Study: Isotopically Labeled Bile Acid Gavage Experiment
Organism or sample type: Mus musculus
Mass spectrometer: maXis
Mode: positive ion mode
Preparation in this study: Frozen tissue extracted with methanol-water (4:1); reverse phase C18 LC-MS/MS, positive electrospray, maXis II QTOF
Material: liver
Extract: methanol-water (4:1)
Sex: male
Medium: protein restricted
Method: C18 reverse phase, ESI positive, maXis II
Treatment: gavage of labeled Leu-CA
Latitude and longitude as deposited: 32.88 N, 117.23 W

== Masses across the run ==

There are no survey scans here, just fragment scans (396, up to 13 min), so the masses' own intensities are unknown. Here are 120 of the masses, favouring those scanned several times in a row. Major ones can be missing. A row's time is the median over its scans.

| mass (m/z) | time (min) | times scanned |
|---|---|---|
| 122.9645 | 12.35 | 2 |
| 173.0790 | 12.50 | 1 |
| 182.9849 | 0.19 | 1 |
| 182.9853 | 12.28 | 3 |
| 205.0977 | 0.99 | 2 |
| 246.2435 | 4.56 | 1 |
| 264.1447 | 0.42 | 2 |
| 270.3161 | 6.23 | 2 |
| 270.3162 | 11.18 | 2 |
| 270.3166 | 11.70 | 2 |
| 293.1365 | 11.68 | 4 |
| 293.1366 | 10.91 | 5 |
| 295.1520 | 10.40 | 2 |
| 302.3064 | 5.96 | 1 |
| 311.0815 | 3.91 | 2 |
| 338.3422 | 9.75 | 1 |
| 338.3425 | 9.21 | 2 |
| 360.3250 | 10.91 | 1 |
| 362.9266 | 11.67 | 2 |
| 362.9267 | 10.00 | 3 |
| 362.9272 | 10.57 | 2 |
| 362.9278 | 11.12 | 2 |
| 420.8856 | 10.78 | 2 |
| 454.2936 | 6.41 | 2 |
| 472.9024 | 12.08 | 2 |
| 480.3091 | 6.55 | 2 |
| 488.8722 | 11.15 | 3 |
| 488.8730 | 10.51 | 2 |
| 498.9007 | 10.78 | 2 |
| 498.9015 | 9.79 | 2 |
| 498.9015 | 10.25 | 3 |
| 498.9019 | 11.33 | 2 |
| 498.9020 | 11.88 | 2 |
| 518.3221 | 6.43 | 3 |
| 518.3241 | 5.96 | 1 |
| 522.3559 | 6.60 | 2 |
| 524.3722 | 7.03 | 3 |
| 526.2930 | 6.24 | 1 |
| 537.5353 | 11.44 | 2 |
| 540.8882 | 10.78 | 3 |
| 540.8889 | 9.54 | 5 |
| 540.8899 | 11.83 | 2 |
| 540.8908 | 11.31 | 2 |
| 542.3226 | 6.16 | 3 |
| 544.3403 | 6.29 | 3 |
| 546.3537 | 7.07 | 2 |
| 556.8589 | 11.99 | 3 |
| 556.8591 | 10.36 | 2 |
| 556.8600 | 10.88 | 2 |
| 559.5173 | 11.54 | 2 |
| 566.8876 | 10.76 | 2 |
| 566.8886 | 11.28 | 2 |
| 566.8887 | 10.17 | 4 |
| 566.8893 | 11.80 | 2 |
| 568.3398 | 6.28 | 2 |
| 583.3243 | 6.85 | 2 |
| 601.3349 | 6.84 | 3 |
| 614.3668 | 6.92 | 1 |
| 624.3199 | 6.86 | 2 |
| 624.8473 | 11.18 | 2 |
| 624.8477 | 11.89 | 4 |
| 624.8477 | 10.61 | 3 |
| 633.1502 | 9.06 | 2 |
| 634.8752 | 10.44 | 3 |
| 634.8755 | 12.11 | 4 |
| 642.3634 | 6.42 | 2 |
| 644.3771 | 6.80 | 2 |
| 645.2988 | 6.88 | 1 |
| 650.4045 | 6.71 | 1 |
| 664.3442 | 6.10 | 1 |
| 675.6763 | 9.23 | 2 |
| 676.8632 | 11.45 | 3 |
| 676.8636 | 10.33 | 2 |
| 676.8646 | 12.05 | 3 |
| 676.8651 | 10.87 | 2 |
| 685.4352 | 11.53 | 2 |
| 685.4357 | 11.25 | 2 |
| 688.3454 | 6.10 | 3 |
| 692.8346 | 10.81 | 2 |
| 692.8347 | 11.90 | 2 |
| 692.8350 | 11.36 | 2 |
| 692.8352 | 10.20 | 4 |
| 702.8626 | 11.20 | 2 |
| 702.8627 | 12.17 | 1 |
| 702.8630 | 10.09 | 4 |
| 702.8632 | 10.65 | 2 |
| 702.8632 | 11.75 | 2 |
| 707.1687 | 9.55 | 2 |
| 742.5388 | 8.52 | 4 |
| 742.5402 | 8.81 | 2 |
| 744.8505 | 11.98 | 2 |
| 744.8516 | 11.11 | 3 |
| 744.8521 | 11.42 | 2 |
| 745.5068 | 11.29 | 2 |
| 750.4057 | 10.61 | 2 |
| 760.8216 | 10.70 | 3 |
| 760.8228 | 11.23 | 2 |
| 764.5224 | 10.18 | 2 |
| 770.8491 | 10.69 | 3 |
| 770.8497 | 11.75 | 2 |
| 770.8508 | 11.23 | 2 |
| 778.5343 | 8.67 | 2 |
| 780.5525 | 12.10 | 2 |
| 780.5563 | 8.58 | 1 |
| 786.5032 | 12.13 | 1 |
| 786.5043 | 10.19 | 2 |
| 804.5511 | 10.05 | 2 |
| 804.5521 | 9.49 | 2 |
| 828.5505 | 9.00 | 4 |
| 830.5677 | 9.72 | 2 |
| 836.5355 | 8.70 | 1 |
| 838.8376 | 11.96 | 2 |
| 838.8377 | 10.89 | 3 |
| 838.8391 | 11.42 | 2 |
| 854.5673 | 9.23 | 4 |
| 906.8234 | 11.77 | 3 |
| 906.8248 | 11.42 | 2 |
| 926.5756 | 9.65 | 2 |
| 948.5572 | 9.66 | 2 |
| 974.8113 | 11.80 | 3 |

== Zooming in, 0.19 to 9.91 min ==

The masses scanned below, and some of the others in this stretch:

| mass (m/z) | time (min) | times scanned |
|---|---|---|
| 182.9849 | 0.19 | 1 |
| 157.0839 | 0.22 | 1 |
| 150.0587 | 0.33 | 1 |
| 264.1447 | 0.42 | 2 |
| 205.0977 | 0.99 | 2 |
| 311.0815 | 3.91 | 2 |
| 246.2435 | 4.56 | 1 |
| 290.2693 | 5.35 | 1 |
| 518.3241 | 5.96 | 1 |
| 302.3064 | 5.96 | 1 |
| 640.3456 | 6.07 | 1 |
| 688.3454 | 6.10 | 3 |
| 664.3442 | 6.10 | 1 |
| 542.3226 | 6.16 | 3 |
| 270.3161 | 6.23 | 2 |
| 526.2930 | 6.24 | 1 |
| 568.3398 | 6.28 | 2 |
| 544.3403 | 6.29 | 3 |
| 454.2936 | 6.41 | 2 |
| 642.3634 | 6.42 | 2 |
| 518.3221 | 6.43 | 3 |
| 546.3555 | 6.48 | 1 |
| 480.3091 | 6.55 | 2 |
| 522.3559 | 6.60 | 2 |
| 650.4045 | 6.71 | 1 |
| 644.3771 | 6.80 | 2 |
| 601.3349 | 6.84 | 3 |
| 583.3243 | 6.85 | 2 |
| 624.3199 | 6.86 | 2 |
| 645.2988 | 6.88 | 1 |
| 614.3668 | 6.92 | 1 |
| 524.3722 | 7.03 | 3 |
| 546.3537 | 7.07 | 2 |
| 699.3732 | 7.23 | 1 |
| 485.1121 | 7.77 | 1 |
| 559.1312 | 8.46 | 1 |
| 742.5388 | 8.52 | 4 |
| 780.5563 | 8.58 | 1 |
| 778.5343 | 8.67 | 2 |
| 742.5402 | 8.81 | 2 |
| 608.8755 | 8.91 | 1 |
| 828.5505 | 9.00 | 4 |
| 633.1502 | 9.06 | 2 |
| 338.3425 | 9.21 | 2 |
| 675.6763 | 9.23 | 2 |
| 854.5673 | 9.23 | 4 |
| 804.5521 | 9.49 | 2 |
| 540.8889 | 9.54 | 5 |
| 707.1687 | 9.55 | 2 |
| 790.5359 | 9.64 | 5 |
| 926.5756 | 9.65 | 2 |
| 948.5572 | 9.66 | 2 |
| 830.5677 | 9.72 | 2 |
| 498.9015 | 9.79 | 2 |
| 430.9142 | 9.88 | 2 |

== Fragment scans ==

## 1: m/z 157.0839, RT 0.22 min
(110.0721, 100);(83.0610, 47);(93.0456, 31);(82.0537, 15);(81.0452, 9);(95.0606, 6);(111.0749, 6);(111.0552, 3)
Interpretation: No confident match or formula.

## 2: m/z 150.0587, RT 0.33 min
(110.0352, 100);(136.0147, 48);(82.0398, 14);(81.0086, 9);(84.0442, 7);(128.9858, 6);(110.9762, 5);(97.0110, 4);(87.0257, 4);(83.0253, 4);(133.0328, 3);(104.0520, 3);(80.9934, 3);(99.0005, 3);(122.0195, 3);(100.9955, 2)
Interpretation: Tentative composition C5H12NO2S+. Some main peaks are unassigned, so the spectrum may be mixed.

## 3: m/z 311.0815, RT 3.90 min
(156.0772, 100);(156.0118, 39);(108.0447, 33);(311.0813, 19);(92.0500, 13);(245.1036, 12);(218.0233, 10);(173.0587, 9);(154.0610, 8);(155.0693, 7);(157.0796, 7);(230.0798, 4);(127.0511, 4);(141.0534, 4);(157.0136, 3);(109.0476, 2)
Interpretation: [M+H]+ of C12H14N4O4S, probably Sulfadimethoxine, COc1cc(NS(=O)(=O)c2ccc(N)cc2)nc(OC)n1. Class: Benzene and substituted derivatives.
Peak assignments:
- 92.0500: C6H6N+ (*c1ccc(N)cc1)
- 108.0447: C6H6NO+
- 127.0511: C5H7N2O2+ (C7H8N2O2S lost)
- 154.0610: C6H8N3O2+ (*Nc1cc(OC)nc(OC)n1)
- 156.0118: C6H6NO2S+ (*S(=O)(=O)c1ccc(N)cc1)
- 156.0772: C6H10N3O2+ (*Nc1cc(OC)nc(OC)n1)
- 218.0233: C6H8N3O4S+ (*S(=O)(=O)Nc1cc(OC)nc(OC)n1)
- 245.1036: C12H13N4O2+ (H2O2S lost)
- 311.0813: C12H15N4O4S+ precursor
Candidates for C12H14N4O4S [M+H]+, with the chance of each:
- Sulfadimethoxine, COc1cc(NS(=O)(=O)c2ccc(N)cc2)nc(OC)n1, p=0.79
- sulphamoprine, COc1cc(OC)nc(NS(=O)(=O)c2ccc(N)cc2)n1, p=0.09
- Sulfadoxine, COc1ncnc(NS(=O)(=O)c2ccc(N)cc2)c1OC, p=0.05
- other, p=0.07

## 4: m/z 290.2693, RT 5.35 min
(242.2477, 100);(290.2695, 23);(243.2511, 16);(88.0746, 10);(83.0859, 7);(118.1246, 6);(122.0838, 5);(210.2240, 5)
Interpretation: Tentative composition C16H36NO3+. This scan alone may not settle the call.
Peak assignments:
- 83.0859: C6H11+
- 242.2477: C15H32NO+ (CH4O2 lost)
- 290.2695: C16H36NO3+ precursor

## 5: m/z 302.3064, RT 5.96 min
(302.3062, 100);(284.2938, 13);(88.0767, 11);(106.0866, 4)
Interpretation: The ion is C18H40NO2+.

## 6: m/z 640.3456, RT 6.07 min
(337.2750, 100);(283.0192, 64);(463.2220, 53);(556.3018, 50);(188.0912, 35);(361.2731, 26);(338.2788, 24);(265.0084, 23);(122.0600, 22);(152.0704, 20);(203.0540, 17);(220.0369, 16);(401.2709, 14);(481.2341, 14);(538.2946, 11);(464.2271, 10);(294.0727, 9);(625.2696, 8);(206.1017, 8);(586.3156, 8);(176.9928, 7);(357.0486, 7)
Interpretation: Tentative composition C29H55NO12P+.

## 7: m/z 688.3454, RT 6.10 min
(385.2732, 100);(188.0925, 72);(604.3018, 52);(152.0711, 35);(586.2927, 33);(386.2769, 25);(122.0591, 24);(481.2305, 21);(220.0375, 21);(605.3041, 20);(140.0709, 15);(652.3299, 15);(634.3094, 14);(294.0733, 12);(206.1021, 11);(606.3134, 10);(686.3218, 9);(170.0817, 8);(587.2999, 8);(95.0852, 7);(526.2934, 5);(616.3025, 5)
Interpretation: [M+H]+ of C33H54NO12P; a weak lead is CCC=CCC=CCC=CCC=CCC=CCC=CCCC(=O)OC(CO)COP(=O)(O)OCCNCC1(O)OCC(O)C(O)C1O or something close to it.
Peak assignments:
- 95.0852: C7H11+
- 140.0709: C7H10NO2+
- 152.0711: C8H10NO2+
- 170.0817: C8H12NO3+
- 188.0925: C8H14NO4+
- 206.1021: C8H16NO5+
- 220.0375: C7H11NO5P+
- 294.0733: C10H17NO7P+
- 526.2934: C27H45NO7P+ (C6H10O5 lost)
- 586.2927: C32H45NO7P+
- 587.2999: C29H48O10P+ (C4H7NO2 lost)
- 604.3018: C29H49O11P+•
Candidates for C33H54NO12P [M+H]+, with the chance of each:
- CCC=CCC=CCC=CCC=CCC=CCC=CCCC(=O)OC(CO)COP(=O)(O)OCCNCC1(O)OCC(O)C(O)C1O, p=0.37
- CCC=CCC=CCC=CCC=CCC=CCC=CCCC(=O)OCC(O)COP(=O)(O)OCCNCC1(O)OCC(O)C(O)C1O, p=0.33
- other, p=0.30

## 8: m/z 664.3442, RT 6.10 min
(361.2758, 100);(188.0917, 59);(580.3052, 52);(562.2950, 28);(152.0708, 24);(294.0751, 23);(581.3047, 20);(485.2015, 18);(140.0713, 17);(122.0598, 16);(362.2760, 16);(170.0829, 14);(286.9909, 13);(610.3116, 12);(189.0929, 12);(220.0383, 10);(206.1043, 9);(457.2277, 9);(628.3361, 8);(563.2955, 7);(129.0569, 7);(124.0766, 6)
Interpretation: Ion C31H55NO12P+, likely [M+H]+ of C31H54NO12P; structure open.
Peak assignments:
- 122.0598: C7H8NO+
- 124.0766: C7H10NO+
- 140.0713: C7H10NO2+
- 152.0708: C8H10NO2+
- 188.0917: C8H14NO4+
- 220.0383: C7H11NO5P+
- 294.0751: C10H17NO7P+
- 361.2758: C23H37O3+
- 562.2950: C30H45NO7P+
- 580.3052: C30H47NO8P+
- 610.3116: C28H51O12P+•
Candidates for C31H54NO12P [M+H]+, with the chance of each:
- CCCCCC=CCC=CCC=CCC=CCCCC(=O)OC(CO)COP(=O)(O)OCCNCC1(O)OCC(O)C(O)C1O (in silico), p=0.13
- CCCCCC=CCC=CCC=CCC=CCCCC(=O)OCC(O)COP(=O)(O)OCCNCC1(O)OCC(O)C(O)C1O (in silico), p=0.06
- other, p=0.81

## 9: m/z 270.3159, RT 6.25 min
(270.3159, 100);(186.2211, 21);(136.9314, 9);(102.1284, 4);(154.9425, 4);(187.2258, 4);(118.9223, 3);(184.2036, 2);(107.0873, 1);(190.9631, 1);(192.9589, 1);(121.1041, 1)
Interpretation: The ion is C18H40N+. This scan alone may not settle the call.

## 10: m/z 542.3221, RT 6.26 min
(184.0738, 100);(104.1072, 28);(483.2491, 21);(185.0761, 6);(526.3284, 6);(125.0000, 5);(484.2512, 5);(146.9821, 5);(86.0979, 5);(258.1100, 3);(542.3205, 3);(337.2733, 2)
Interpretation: Tentative composition C26H50NNaO7P+. Class: Glycerophospholipids.
Peak assignments:
- 104.1072: C5H14NO+
- 146.9821: C2H5NaO4P+
- 483.2491: C23H41NaO7P+ (C3H9N lost)
- 542.3205: C26H50NNaO7P+ precursor

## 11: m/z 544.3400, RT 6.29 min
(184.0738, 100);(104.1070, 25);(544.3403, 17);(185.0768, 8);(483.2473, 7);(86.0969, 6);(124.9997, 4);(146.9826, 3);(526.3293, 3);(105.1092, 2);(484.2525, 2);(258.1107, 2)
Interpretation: Probably LPC 20:4, C28H50NO7P, as [M+H]+.
Peak assignments:
- 86.0969: C5H12N+
- 104.1070: C5H14NO+
- 124.9997: C2H6O4P+
- 184.0738: C5H15NO4P+
- 544.3403: C28H51NO7P+ precursor

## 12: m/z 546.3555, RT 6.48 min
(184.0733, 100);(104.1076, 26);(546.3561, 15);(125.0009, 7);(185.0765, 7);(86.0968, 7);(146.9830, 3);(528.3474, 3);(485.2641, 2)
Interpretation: Probably LPC 20:3, C28H52NO7P, as [M+H]+.
Peak assignments:
- 86.0968: C5H12N+
- 104.1076: C5H14NO+
- 125.0009: C2H6O4P+
- 184.0733: C5H15NO4P+
- 546.3561: C28H53NO7P+ precursor

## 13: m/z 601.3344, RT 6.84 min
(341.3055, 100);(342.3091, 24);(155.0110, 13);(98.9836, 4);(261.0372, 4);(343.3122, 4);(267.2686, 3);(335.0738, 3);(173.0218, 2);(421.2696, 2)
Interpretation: Probably LPI 18:0, C27H53O12P, as [M+H]+.
Peak assignments:
- 155.0110: C3H8O5P+
- 341.3055: C21H41O3+

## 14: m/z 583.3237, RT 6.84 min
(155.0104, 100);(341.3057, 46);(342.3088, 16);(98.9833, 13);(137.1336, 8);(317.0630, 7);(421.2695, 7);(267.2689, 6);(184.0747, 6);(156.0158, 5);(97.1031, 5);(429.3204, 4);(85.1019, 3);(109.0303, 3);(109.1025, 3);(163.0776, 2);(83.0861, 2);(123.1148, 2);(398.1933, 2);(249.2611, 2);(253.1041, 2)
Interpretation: Comes out with scan 13, and together they fit one molecule, C27H53O12P, as [M+H]+ there and [M+H-H2O]+ here. Probably LPI 18:0, C27H53O12P, as [M+H-H2O]+.
Peak assignments:
- 137.1336: C10H17+
- 155.0104: C3H8O5P+
- 267.2689: C18H35O+
- 317.0630: C9H18O10P+
- 341.3057: C21H41O3+

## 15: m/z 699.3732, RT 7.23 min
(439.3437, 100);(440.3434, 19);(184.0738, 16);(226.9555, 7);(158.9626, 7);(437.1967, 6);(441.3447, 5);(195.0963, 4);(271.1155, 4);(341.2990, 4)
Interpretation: A weak lead: PI 23:1;O, C32H59O14P, [M+H]+. This scan alone may not settle the call.
Peak assignments:
- 437.1967: C19H34O9P+
- 439.3437: C26H47O5+

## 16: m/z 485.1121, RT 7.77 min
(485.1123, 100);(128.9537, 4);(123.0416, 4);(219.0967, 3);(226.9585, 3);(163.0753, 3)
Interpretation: Tentative composition C23H21F3N2NaO3S+. Another ion of the same compound would help confirm this.
Peak assignments:
- 163.0753: C10H11O2+
- 485.1123: C23H21F3N2NaO3S+ precursor

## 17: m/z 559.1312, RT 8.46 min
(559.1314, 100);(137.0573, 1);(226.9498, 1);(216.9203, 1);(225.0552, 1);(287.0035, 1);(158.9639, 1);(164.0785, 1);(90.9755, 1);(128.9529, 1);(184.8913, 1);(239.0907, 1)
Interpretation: Tentative composition C25H27N4O7S2+. This scan alone may not settle the call.

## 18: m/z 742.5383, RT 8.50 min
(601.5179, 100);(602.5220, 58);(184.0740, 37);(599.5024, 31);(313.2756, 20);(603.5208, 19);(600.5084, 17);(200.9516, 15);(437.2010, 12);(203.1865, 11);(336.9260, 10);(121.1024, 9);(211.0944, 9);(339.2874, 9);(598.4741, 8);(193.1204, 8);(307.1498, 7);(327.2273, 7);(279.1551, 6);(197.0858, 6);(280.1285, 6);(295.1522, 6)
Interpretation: The ion is C41H77NO8P+.

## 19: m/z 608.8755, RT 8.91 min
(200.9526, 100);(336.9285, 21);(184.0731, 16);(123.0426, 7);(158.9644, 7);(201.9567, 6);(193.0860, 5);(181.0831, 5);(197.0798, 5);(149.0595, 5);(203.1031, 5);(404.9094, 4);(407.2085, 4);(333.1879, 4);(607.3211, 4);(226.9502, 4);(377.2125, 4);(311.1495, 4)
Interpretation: Likely inorganic or metal-containing ion.

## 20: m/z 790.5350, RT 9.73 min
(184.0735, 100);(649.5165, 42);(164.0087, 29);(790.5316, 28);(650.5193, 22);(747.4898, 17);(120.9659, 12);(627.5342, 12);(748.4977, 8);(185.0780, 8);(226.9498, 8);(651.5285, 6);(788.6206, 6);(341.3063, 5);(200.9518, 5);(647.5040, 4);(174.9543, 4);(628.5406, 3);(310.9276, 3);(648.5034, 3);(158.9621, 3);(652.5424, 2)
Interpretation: Tentative composition C43H78NNaO8P+. Class: Glycerophospholipids. This scan alone may not settle the call.
Peak assignments:
- 164.0087: C2H8NNaO4P+
- 341.3063: C21H41O3+
- 649.5165: C41H70NaO4+ (C2H8NO4P lost)
- 790.5316: C43H78NNaO8P+ precursor

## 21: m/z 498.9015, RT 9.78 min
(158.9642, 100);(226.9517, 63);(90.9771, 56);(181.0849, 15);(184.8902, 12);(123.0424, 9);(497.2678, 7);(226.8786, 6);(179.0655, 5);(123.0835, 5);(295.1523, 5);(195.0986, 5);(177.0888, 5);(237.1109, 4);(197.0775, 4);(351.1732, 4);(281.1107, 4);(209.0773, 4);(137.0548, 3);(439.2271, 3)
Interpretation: Likely salt cluster ion.

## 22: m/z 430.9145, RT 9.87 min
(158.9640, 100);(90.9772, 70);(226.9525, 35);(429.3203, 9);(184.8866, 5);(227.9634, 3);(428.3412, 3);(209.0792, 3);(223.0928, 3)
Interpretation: Likely salt cluster ion.

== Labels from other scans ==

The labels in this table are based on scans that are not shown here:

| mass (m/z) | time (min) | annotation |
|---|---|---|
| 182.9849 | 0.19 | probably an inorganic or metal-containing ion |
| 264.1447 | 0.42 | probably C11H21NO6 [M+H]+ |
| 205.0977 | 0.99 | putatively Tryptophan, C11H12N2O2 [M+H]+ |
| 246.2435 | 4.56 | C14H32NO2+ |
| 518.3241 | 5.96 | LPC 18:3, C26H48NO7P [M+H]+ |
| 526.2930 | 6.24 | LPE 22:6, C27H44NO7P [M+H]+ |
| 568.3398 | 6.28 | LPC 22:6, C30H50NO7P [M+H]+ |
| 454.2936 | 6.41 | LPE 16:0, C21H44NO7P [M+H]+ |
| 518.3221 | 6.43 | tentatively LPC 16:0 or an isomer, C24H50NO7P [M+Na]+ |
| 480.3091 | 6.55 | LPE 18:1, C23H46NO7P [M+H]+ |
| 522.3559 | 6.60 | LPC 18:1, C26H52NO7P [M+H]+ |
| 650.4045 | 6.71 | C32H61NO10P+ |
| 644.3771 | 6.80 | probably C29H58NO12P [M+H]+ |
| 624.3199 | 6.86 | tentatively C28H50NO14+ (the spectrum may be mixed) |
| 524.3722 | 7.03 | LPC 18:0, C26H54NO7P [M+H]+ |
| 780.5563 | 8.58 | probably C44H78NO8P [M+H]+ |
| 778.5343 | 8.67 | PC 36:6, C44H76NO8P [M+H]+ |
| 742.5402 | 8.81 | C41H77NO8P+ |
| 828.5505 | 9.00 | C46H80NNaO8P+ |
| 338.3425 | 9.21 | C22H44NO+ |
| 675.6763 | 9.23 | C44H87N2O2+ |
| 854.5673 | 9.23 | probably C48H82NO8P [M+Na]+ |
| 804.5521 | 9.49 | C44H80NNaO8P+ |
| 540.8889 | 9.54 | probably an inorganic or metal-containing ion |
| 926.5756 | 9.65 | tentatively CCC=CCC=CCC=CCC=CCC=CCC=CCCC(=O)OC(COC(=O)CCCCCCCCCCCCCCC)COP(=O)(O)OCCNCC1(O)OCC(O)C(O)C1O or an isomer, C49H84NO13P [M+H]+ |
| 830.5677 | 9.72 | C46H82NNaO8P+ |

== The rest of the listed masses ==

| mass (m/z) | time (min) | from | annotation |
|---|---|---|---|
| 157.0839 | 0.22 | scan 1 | not assigned |
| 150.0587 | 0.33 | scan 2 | tentatively C5H12NO2S+ (the spectrum may be mixed) |
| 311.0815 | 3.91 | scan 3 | likely Sulfadimethoxine, C12H14N4O4S [M+H]+, often an added standard |
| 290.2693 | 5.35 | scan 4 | tentatively C16H36NO3+ |
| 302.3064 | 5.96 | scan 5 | C18H40NO2+ |
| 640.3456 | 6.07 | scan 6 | tentatively C29H55NO12P+ |
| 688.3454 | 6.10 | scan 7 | tentatively CCC=CCC=CCC=CCC=CCC=CCC=CCCC(=O)OC(CO)COP(=O)(O)OCCNCC1(O)OCC(O)C(O)C1O or an isomer, C33H54NO12P [M+H]+ |
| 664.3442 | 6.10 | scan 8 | probably C31H54NO12P [M+H]+ |
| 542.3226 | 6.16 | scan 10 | tentatively C26H50NNaO7P+ |
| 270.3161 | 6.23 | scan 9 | probably C18H40N+ |
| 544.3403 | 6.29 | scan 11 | likely LPC 20:4, C28H50NO7P [M+H]+ |
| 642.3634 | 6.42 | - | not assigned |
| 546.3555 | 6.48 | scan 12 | likely LPC 20:3, C28H52NO7P [M+H]+ |
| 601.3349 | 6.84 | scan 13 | likely LPI 18:0, C27H53O12P [M+H]+ |
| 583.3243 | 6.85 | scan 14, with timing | probably [M+H-H2O]+ of the molecule that gives 601.3349 (likely LPI 18:0) |
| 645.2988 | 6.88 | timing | probably [M+2Na-H]+ of the molecule that gives 601.3349 (likely LPI 18:0) |
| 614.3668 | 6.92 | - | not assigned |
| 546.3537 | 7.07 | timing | probably [M+Na]+ of the molecule that gives 524.3722 (LPC 18:0) |
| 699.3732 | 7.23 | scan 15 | tentatively PI 23:1;O, C32H59O14P [M+H]+ |
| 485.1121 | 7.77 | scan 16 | tentatively C23H21F3N2NaO3S+ |
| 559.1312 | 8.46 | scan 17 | tentatively C25H27N4O7S2+ |
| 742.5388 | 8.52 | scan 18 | probably C41H77NO8P+ |
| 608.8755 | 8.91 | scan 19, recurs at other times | probably an inorganic or metal-containing ion (perhaps background, or a peak's tail) |
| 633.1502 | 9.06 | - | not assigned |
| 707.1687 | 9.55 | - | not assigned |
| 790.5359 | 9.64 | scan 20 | tentatively C43H78NNaO8P+ |
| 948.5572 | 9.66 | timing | probably [M+Na]+ of the molecule that gives 926.5756 (C49H84NO13P) |
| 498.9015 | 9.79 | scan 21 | probably a salt cluster ion |
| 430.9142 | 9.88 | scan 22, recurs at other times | probably a salt cluster ion (perhaps background, or a peak's tail) |

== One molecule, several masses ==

- At 6.84 min, 3 masses probably come from one molecule, likely LPI 18:0 (C27H53O12P): 601.3349 [M+H]+, 583.3243 [M+H-H2O]+ and 645.2988 [M+2Na-H]+.
- At 7.03 min, 2 masses probably come from one molecule, LPC 18:0 (C26H54NO7P): 524.3722 [M+H]+ and 546.3537 [M+Na]+.
- At 9.65 min, 2 masses probably come from one molecule, tentatively CCC=CCC=CCC=CCC=CCC=CCC=CCCC(=O)OC(COC(=O)CCCCCCCCCCCCCCC)COP(=O)(O)OCCNCC1(O)OCC(O)C(O)C1O or an isomer (C49H84NO13P): 926.5756 [M+H]+ and 948.5572 [M+Na]+.